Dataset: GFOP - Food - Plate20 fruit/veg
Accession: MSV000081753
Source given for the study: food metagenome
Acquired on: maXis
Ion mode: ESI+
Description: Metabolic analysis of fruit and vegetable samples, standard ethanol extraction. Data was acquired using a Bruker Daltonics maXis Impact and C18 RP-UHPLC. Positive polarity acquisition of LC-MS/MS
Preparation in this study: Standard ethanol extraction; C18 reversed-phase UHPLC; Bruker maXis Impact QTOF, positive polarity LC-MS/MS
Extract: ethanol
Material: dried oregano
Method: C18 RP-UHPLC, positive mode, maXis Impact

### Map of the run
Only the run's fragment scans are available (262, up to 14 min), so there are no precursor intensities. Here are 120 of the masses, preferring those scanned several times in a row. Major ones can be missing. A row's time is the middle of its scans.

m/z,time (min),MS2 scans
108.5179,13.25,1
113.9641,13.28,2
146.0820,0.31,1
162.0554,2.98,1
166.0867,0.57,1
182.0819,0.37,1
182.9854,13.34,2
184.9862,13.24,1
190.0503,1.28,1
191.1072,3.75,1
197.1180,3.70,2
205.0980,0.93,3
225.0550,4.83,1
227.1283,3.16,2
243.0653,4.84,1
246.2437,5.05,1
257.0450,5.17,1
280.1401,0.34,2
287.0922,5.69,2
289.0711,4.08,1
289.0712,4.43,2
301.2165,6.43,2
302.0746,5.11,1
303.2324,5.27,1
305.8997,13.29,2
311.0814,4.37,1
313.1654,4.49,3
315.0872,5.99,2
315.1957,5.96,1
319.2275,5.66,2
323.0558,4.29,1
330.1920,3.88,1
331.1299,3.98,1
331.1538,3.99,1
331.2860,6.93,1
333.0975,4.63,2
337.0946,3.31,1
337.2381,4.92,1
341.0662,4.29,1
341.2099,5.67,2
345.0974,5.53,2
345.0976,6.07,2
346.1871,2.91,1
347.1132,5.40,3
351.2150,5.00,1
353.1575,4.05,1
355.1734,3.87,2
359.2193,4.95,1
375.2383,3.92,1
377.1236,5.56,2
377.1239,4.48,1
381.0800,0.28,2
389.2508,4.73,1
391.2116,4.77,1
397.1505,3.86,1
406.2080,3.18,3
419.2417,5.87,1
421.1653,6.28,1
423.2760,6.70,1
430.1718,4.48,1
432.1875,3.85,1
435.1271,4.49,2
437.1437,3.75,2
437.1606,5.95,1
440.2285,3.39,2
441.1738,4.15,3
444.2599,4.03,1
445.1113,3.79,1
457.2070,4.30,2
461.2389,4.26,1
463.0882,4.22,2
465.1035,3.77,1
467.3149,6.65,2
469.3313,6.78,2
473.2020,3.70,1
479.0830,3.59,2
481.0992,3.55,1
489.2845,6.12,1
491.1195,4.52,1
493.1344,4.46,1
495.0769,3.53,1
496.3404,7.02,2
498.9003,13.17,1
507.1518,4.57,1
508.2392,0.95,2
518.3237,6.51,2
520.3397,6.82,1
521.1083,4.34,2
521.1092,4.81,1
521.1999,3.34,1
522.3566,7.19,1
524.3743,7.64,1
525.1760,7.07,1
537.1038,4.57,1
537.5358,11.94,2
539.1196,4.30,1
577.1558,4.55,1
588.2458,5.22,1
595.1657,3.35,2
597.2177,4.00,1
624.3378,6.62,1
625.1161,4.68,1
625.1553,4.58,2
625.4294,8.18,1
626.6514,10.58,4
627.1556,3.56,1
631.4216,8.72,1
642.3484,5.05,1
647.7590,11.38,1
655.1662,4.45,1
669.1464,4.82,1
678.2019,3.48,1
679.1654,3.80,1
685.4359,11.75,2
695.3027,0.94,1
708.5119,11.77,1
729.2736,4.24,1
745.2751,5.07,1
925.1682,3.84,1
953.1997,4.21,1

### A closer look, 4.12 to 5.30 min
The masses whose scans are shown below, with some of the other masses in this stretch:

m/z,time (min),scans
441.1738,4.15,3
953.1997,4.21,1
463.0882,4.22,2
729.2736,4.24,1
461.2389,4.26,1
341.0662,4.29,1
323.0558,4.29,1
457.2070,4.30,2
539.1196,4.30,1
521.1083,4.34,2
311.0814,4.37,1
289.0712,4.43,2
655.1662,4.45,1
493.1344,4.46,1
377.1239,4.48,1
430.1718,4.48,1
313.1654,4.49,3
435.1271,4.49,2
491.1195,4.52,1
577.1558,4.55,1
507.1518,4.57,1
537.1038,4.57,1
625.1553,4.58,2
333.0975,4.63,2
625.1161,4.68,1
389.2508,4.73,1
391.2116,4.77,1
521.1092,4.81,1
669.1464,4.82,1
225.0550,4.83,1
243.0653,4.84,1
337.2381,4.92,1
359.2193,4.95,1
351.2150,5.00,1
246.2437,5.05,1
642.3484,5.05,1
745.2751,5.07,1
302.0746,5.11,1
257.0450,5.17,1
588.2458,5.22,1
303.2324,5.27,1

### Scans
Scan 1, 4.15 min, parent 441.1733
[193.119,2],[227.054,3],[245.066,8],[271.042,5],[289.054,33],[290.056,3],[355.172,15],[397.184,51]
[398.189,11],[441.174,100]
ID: Ion C19H30NaO10+, likely [M+Na]+ of C19H30O10; structure open.
Peaks:
  227.054: C8H12NaO6+
  245.066: C10H13O7+
  271.042: C9H12NaO8+
  289.054: C9H14NaO9+
  355.172: C16H28NaO7+ loss of C3H2O3
  397.184: C18H30NaO8+ loss of CO2
  441.174: precursor
Ranked candidates for C19H30O10 [M+Na]+:
  CC(C)C1=CC(OC2OC(COC(=O)CC(=O)O)C(O)C(O)C2O)C(C)(O)CC1 17%
  C=CC(C)(O)CCC=C(C)COC1OC(COC(=O)CC(=O)O)C(O)C(O)C1O (in silico) 5%
  not listed 78%

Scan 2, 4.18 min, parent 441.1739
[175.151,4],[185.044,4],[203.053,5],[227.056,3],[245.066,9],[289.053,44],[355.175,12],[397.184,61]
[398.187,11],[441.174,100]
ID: Ion C19H30NaO10+, likely [M+Na]+ of C19H30O10; structure open.
Peaks:
  185.044: C8H9O5+
  203.053: C6H12NaO6+
  227.056: C10H11O6+
  245.066: C10H13O7+
  289.053: C9H14NaO9+
  397.184: C18H30NaO8+ loss of CO2
  441.174: precursor

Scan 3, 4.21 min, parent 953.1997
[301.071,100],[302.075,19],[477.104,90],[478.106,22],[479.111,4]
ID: Tentative composition C44H41O24+.
Peaks:
  301.071: C16H13O6+
  477.104: C22H21O12+

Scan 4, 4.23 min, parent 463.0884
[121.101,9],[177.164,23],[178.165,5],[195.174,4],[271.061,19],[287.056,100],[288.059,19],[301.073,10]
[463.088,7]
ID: Likely Luteolin 7-glucuronide, O=C(O)C1OC(Oc2cc(O)c3c(=O)cc(-c4ccc(O)c(O)c4)oc3c2)C(O)C(O)C1O or a close isomer (C21H18O12, [M+H]+). Likely class: Flavonoids.
Peaks:
  121.101: C9H13+
  271.061: C15H11O5+
  287.056: C15H11O6+
  301.073: C16H13O6+
  463.088: precursor

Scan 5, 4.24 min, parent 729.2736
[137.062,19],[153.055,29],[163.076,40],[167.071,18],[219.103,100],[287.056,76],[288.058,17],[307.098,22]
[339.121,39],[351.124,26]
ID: Low-mass fragments fit 153.055 C8H9O3+. Candidate ion formulas, none certain: C32H45N2O17+ 0.28. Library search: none.

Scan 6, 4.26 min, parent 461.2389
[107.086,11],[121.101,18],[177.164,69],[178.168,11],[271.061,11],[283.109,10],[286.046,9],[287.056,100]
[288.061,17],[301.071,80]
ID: Low-mass fragments fit 121.101 C9H13+, 107.086 C8H11+. Formula: undetermined. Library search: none.

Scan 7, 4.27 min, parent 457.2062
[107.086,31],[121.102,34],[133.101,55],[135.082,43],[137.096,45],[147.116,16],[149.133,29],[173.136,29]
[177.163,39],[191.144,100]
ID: Ion C22H33O10+, likely [M+H]+ of C22H32O10; structure open.
Peaks:
  107.086: C8H11+
  121.102: C9H13+
  133.101: C10H13+
  135.082: C9H11O+
  137.096: C9H13O+
  149.133: C11H17+
  191.144: C13H19O+
Ranked candidates for C22H32O10 [M+H]+:
  CC1=CC(=O)CC(C)(C)C1C=CC(C)OC1OC(COC(=O)CC(=O)O)C(O)C(O)C1O (in silico) 22%
  not listed 78%

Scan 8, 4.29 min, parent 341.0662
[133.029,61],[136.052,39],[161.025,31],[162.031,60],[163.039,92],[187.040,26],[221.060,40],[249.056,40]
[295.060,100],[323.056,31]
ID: Composition C18H13O7+; not identified further.
Peaks:
  133.029: C8H5O2+
  136.052: C8H8O2+•
  161.025: C9H5O3+
  162.031: C9H6O3+•
  163.039: C9H7O3+
  187.040: C11H7O3+
  221.060: C15H9O2+
  249.056: C16H9O3+ loss of C2H4O4
  295.060: C17H11O5+ loss of CH2O2
  323.056: C18H11O6+ loss of H2O

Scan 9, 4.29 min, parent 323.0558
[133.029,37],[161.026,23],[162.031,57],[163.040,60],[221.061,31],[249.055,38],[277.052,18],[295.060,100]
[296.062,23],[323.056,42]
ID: Composition C18H11O6+; not identified further.
Peaks:
  133.029: C8H5O2+
  162.031: C9H6O3+•
  221.061: C15H9O2+
  249.055: C16H9O3+ loss of C2H2O3
  277.052: C17H9O4+ loss of CH2O2
  295.060: C17H11O5+ loss of CO
  323.056: precursor

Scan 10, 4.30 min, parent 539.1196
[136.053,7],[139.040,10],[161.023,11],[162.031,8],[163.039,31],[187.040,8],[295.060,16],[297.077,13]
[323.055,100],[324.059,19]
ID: Ion C27H23O12+, likely [M+H]+ of C27H22O12; structure open.
Peaks:
  161.023: C9H5O3+
  163.039: C9H7O3+
  187.040: C11H7O3+
  295.060: C17H11O5+
  297.077: C17H13O5+
  323.055: C18H11O6+
Ranked candidates for C27H22O12 [M+H]+:
  Clinopodic acid C, O=C(C=Cc1ccc2c(c1)OC(C(=O)O)C(c1ccc(O)c(O)c1)O2)OC(Cc1ccc(O)c(O)c1)C(=O)O 26%
  O=C(C=Cc1ccc2c(c1)OC(c1ccc(O)c(O)c1)C(C(=O)O)O2)OC(Cc1ccc(O)c(O)c1)C(=O)O 5%
  O=C(C=Cc1ccc(OC(=Cc2ccc(O)c(O)c2)C(=O)O)c(O)c1)OC(Cc1ccc(O)cc1O)C(=O)O 4%
  O=C(O)C=Cc1ccc(O)c2c1C(C(=O)OC(Cc1ccc(O)c(O)c1)C(=O)O)C(c1ccc(O)c(O)c1)O2 4%
  not listed 61%

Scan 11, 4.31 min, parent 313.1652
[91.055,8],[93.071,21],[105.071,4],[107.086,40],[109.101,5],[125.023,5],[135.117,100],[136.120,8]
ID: Tentative composition C16H25O6+.
Peaks:
  91.055: C7H7+
  93.071: C7H9+
  105.071: C8H9+
  107.086: C8H11+
  109.101: C8H13+
  135.117: C10H15+

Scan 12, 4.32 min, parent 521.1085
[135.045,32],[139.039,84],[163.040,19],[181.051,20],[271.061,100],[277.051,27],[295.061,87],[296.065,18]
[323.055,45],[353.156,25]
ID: Appears at about the same time as scan 10, and together they fit one molecule, C27H22O12, as [M+H]+ there and [M+H-H2O]+ here. So this ion is probably C27H21O11+.
Peaks:
  135.045: C8H7O2+
  139.039: C7H7O3+
  163.040: C9H7O3+
  181.051: C9H9O4+
  271.061: C15H11O5+
  277.051: C17H9O4+
  295.061: C17H11O5+
  323.055: C18H11O6+

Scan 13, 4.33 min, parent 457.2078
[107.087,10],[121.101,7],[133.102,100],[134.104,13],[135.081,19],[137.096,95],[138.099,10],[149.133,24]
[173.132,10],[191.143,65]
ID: Composition C22H33O10+; not identified further. Likely class: Fatty Acyls.
Peaks:
  121.101: C9H13+
  133.102: C10H13+
  135.081: C9H11O+
  137.096: C9H13O+
  149.133: C11H17+
  173.132: C13H17+
  191.143: C13H19O+

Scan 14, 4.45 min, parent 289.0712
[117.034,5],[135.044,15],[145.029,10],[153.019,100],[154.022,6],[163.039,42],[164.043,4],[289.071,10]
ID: Level 2: Eriodictyol | C15H12O6 | [M+H]+ | C1(c2ccc(O)c(O)c2)CC(=O)c2c(O)cc(O)cc2O1 Could also be O=C1c2cc(O)cc(O)c2OCC1c1ccc(O)c(O)c1. (Phenylpropanoids and polyketides > Flavonoids).
Peaks:
  117.034: C8H5O+
  135.044: C8H7O2+
  145.029: C9H5O2+
  153.019: C7H5O4+
  163.039: C9H7O3+
  289.071: precursor

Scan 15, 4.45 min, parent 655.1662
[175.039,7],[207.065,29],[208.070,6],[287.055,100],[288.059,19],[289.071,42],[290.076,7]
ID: Composition C32H31O15+; not identified further. Likely class: Flavonoids.
Peaks:
  175.039: C10H7O3+
  207.065: C11H11O4+
  287.055: C15H11O6+
  289.071: C15H13O6+

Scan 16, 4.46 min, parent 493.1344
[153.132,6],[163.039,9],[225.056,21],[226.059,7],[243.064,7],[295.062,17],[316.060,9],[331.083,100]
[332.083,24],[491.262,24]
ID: Composition C23H25O12+; not identified further. Likely class: Flavonoids.
Peaks:
  163.039: C9H7O3+
  225.056: C14H9O3+
  295.062: C17H11O5+
  331.083: C17H15O7+

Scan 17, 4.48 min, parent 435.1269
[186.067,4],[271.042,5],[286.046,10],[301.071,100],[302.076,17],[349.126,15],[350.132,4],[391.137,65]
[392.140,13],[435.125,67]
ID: Losses from the precursor: CO2 to 391.137, C3H2O3 to 349.126. Formula: undetermined. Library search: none.

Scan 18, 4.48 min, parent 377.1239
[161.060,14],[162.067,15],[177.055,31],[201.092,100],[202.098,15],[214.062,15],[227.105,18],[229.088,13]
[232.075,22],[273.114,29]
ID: Ion C19H21O8+, likely [M+H]+ of C19H20O8; structure open.
Peaks:
  161.060: C10H9O2+
  162.067: C10H10O2+•
  177.055: C10H9O3+
  201.092: C13H13O2+
  232.075: C13H12O4+•
  273.114: C16H17O4+

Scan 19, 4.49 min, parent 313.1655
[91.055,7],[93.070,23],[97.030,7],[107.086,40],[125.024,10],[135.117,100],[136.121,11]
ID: Tentative composition C16H25O6+.
Peaks:
  91.055: C7H7+
  93.070: C7H9+
  97.030: C5H5O2+
  107.086: C8H11+
  125.024: C6H5O3+
  135.117: C10H15+

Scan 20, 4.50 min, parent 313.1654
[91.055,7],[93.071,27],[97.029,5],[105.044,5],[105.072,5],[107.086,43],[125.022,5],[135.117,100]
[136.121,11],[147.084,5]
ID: Tentative composition C16H25O6+.
Peaks:
  91.055: C7H7+
  93.071: C7H9+
  97.029: C5H5O2+
  107.086: C8H11+
  135.117: C10H15+

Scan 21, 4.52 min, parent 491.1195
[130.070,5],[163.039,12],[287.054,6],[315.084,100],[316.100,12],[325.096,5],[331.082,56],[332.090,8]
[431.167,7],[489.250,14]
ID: Tentative composition C23H23O12+.

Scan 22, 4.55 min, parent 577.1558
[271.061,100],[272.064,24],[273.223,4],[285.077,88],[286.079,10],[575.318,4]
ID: Tentative composition C27H29O14+.
Peaks:
  271.061: C15H11O5+
  285.077: C16H13O5+
Ranked candidates for C27H28O14 [M+H]+:
  Chamaemeloside, CC(O)(CC(=O)O)CC(=O)OCC1OC(Oc2cc(O)c3c(=O)cc(-c4ccc(O)cc4)oc3c2)C(O)C(O)C1O 13%
  not listed 87%

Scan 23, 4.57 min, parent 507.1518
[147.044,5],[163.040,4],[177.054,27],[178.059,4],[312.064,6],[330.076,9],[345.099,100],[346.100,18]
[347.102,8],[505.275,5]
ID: [M+H]+ of C24H26O12; a weak lead is COc1cc(-c2cc(=O)c3c(O)c(OC)c(OC)cc3o2)ccc1OC1OC(CO)C(O)C(O)C1O or something close to it. Likely class: Flavonoids.
Peaks:
  147.044: C9H7O2+
  163.040: C9H7O3+
  177.054: C10H9O3+
  345.099: C18H17O7+

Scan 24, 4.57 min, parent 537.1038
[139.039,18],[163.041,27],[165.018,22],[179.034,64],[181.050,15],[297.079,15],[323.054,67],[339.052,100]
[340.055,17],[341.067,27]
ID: Ion C27H21O12+, likely [M+H]+ of C27H20O12; structure open.
Peaks:
  139.039: C7H7O3+
  165.018: C8H5O4+
  179.034: C9H7O4+
  181.050: C9H9O4+
  323.054: C18H11O6+
  339.052: C18H11O7+
  341.067: C18H13O7+
Ranked candidates for C27H20O12 [M+H]+:
  Sagecoumarin, O=C(C=Cc1ccc(Oc2cc3cc(O)c(O)cc3oc2=O)c(O)c1)OC(Cc1ccc(O)c(O)c1)C(=O)O 24%
  not listed 76%

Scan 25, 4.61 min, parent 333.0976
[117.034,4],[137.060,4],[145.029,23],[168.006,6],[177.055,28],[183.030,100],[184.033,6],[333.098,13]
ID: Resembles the [M+H]+ spectrum of 2',3-Dihydroxy-4,4',6'-Trimethoxychalcone (COc1cc(O)c(C(=O)C=Cc2ccc(OC)c(O)c2)c(OC)c1, m/z 331.1176); the precursor differs by +O -CH2. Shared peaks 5, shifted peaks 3. Ion C17H17O7+, neutral C17H16O7. The link is tentative.
Peaks:
  117.034: C8H5O+
  137.060: C8H9O2+
  145.029: C9H5O2+
  177.055: C10H9O3+
  183.030: C8H7O5+
  333.098: precursor

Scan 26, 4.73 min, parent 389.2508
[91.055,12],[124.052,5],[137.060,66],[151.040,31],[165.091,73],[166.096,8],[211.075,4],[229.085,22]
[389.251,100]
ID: Low-mass fragments fit 91.055 C7H7+. Possible markers: 91.055 (benzyl or tropylium). Candidate ion formulas, none certain: C18H38NaO7+ 0.13. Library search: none.

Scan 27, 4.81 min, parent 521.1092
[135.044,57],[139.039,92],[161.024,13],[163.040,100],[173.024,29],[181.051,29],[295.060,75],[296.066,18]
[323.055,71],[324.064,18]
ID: Ion C27H21O11+, likely [M+H]+ of C27H20O11; structure open.
Peaks:
  135.044: C8H7O2+
  139.039: C7H7O3+
  161.024: C9H5O3+
  163.040: C9H7O3+
  181.051: C9H9O4+
  295.060: C17H11O5+
  323.055: C18H11O6+
  324.064: C18H12O6+•

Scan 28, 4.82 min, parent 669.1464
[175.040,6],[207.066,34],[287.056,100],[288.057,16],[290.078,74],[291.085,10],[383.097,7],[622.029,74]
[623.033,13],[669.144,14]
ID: Tentative composition C32H29O16+. Likely class: Flavonoids.
Peaks:
  175.040: C10H7O3+
  207.066: C11H11O4+
  287.056: C15H11O6+
  290.078: C15H14O6+•
  383.097: C17H19O10+
  669.144: precursor

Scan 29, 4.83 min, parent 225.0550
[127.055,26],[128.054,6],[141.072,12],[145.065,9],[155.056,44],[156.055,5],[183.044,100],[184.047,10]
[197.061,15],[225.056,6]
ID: Tentative composition C14H9O3+.
Peaks:
  127.055: C10H7+ loss of C4H2O3
  183.044: C12H7O2+ loss of C2H2O
  197.061: C13H9O2+ loss of CO
  225.056: precursor
Ranked candidates for C14H8O3 [M+H]+:
  CC(=O)c1oc2c3c(O)c4ccccc4c2c13 11%
  O=C1COc2c1ccc1oc3cccc-3cc21 4%
  not listed 85%

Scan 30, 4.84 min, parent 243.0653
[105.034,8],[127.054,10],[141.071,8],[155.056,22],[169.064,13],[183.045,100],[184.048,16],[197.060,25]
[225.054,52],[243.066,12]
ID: Ion C14H11O4+, likely [M+H]+ of C14H10O4; structure open.
Peaks:
  105.034: C7H5O+
  127.054: C10H7+
  141.071: C11H9+
  169.064: C12H9O+ loss of C2H2O3
  183.045: C12H7O2+ loss of C2H4O2
  197.060: C13H9O2+ loss of CH2O2
  225.054: C14H9O3+ loss of H2O
  243.066: precursor

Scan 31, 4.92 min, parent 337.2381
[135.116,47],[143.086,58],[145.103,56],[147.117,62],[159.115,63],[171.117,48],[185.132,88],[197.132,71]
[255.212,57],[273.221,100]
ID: Composition C20H33O4+; not identified further.
Peaks:
  135.116: C10H15+
  143.086: C11H11+
  147.117: C11H15+
  171.117: C13H15+
  185.132: C14H17+
  255.212: C19H27+
  273.221: C19H29O+ loss of CH2O2 + H2O

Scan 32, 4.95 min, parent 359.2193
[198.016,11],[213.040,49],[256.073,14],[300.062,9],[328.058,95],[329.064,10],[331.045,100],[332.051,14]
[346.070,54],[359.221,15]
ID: Composition C20H32NaO4+; not identified further. This ion alone may not settle the call. Some main peaks are unassigned, so the spectrum may be mixed.

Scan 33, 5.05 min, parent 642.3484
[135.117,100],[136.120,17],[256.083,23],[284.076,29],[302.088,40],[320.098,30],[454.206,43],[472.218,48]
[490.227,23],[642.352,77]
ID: Low-mass fragments fit 135.117 C10H15+. Formula: undetermined. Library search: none.

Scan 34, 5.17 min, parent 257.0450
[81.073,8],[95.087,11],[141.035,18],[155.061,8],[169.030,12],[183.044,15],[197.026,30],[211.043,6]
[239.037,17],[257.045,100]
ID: Tentative composition C14H9O5+.

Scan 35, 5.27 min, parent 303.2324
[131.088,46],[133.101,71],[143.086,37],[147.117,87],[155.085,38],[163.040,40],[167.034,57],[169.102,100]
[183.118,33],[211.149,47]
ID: Composition C20H31O2+; not identified further.
Peaks:
  133.101: C10H13+
  143.086: C11H11+
  147.117: C11H15+
  155.085: C12H11+

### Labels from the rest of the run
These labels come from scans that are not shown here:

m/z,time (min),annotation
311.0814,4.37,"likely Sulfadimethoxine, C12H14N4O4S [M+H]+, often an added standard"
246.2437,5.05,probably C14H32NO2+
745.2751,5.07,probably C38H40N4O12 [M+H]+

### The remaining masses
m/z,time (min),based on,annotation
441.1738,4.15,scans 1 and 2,probably C19H30O10 [M+Na]+
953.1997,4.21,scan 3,tentatively C44H41O24+
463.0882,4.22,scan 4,"likely Luteolin 7-glucuronide or an isomer, C21H18O12 [M+H]+"
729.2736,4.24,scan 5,unassigned
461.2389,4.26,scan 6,unassigned
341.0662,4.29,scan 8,C18H13O7+
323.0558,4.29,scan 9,C18H11O6+
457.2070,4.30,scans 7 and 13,probably C22H32O10 [M+H]+
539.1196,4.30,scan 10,probably C27H22O12 [M+H]+
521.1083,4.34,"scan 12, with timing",probably [M+H-H2O]+ of the molecule that gives 539.1196 (C27H22O12)
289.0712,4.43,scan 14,"putatively Eriodictyol or an isomer, C15H12O6 [M+H]+"
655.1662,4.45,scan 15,C32H31O15+
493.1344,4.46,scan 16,C23H25O12+
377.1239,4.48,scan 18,probably C19H20O8 [M+H]+
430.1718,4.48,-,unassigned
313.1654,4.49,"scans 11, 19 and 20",tentatively C16H25O6+
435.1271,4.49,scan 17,unassigned
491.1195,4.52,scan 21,tentatively C23H23O12+
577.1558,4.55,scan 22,tentatively C27H29O14+
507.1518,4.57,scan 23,"tentatively COc1cc(-c2cc(=O)c3c(O)c(OC)c(OC)cc3o2)ccc1OC1OC(CO)C(O)C(O)C1O or an isomer, C24H26O12 [M+H]+"
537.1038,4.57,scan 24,probably C27H20O12 [M+H]+
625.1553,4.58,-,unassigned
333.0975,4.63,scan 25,probably C17H16O7 [M+H]+
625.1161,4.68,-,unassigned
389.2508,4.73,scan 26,unassigned
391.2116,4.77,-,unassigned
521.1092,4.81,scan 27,probably C27H20O11 [M+H]+
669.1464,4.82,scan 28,tentatively C32H29O16+
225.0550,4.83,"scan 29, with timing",probably [M+H-H2O]+ of the molecule that gives 243.0653 (C14H10O4)
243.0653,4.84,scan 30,probably C14H10O4 [M+H]+
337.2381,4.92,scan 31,C20H33O4+
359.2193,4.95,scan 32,probably C20H32NaO4+ (the spectrum may be mixed)
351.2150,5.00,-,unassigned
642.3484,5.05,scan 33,unassigned
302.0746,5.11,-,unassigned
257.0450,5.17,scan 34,tentatively C14H9O5+
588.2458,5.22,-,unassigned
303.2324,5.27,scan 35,C20H31O2+

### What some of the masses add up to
- At 4.30 min, 2 masses probably come from one molecule, C27H22O12: 539.1196 [M+H]+ and 521.1083 [M+H-H2O]+.
- At 4.84 min, 2 masses probably come from one molecule, C14H10O4: 243.0653 [M+H]+ and 225.0550 [M+H-H2O]+.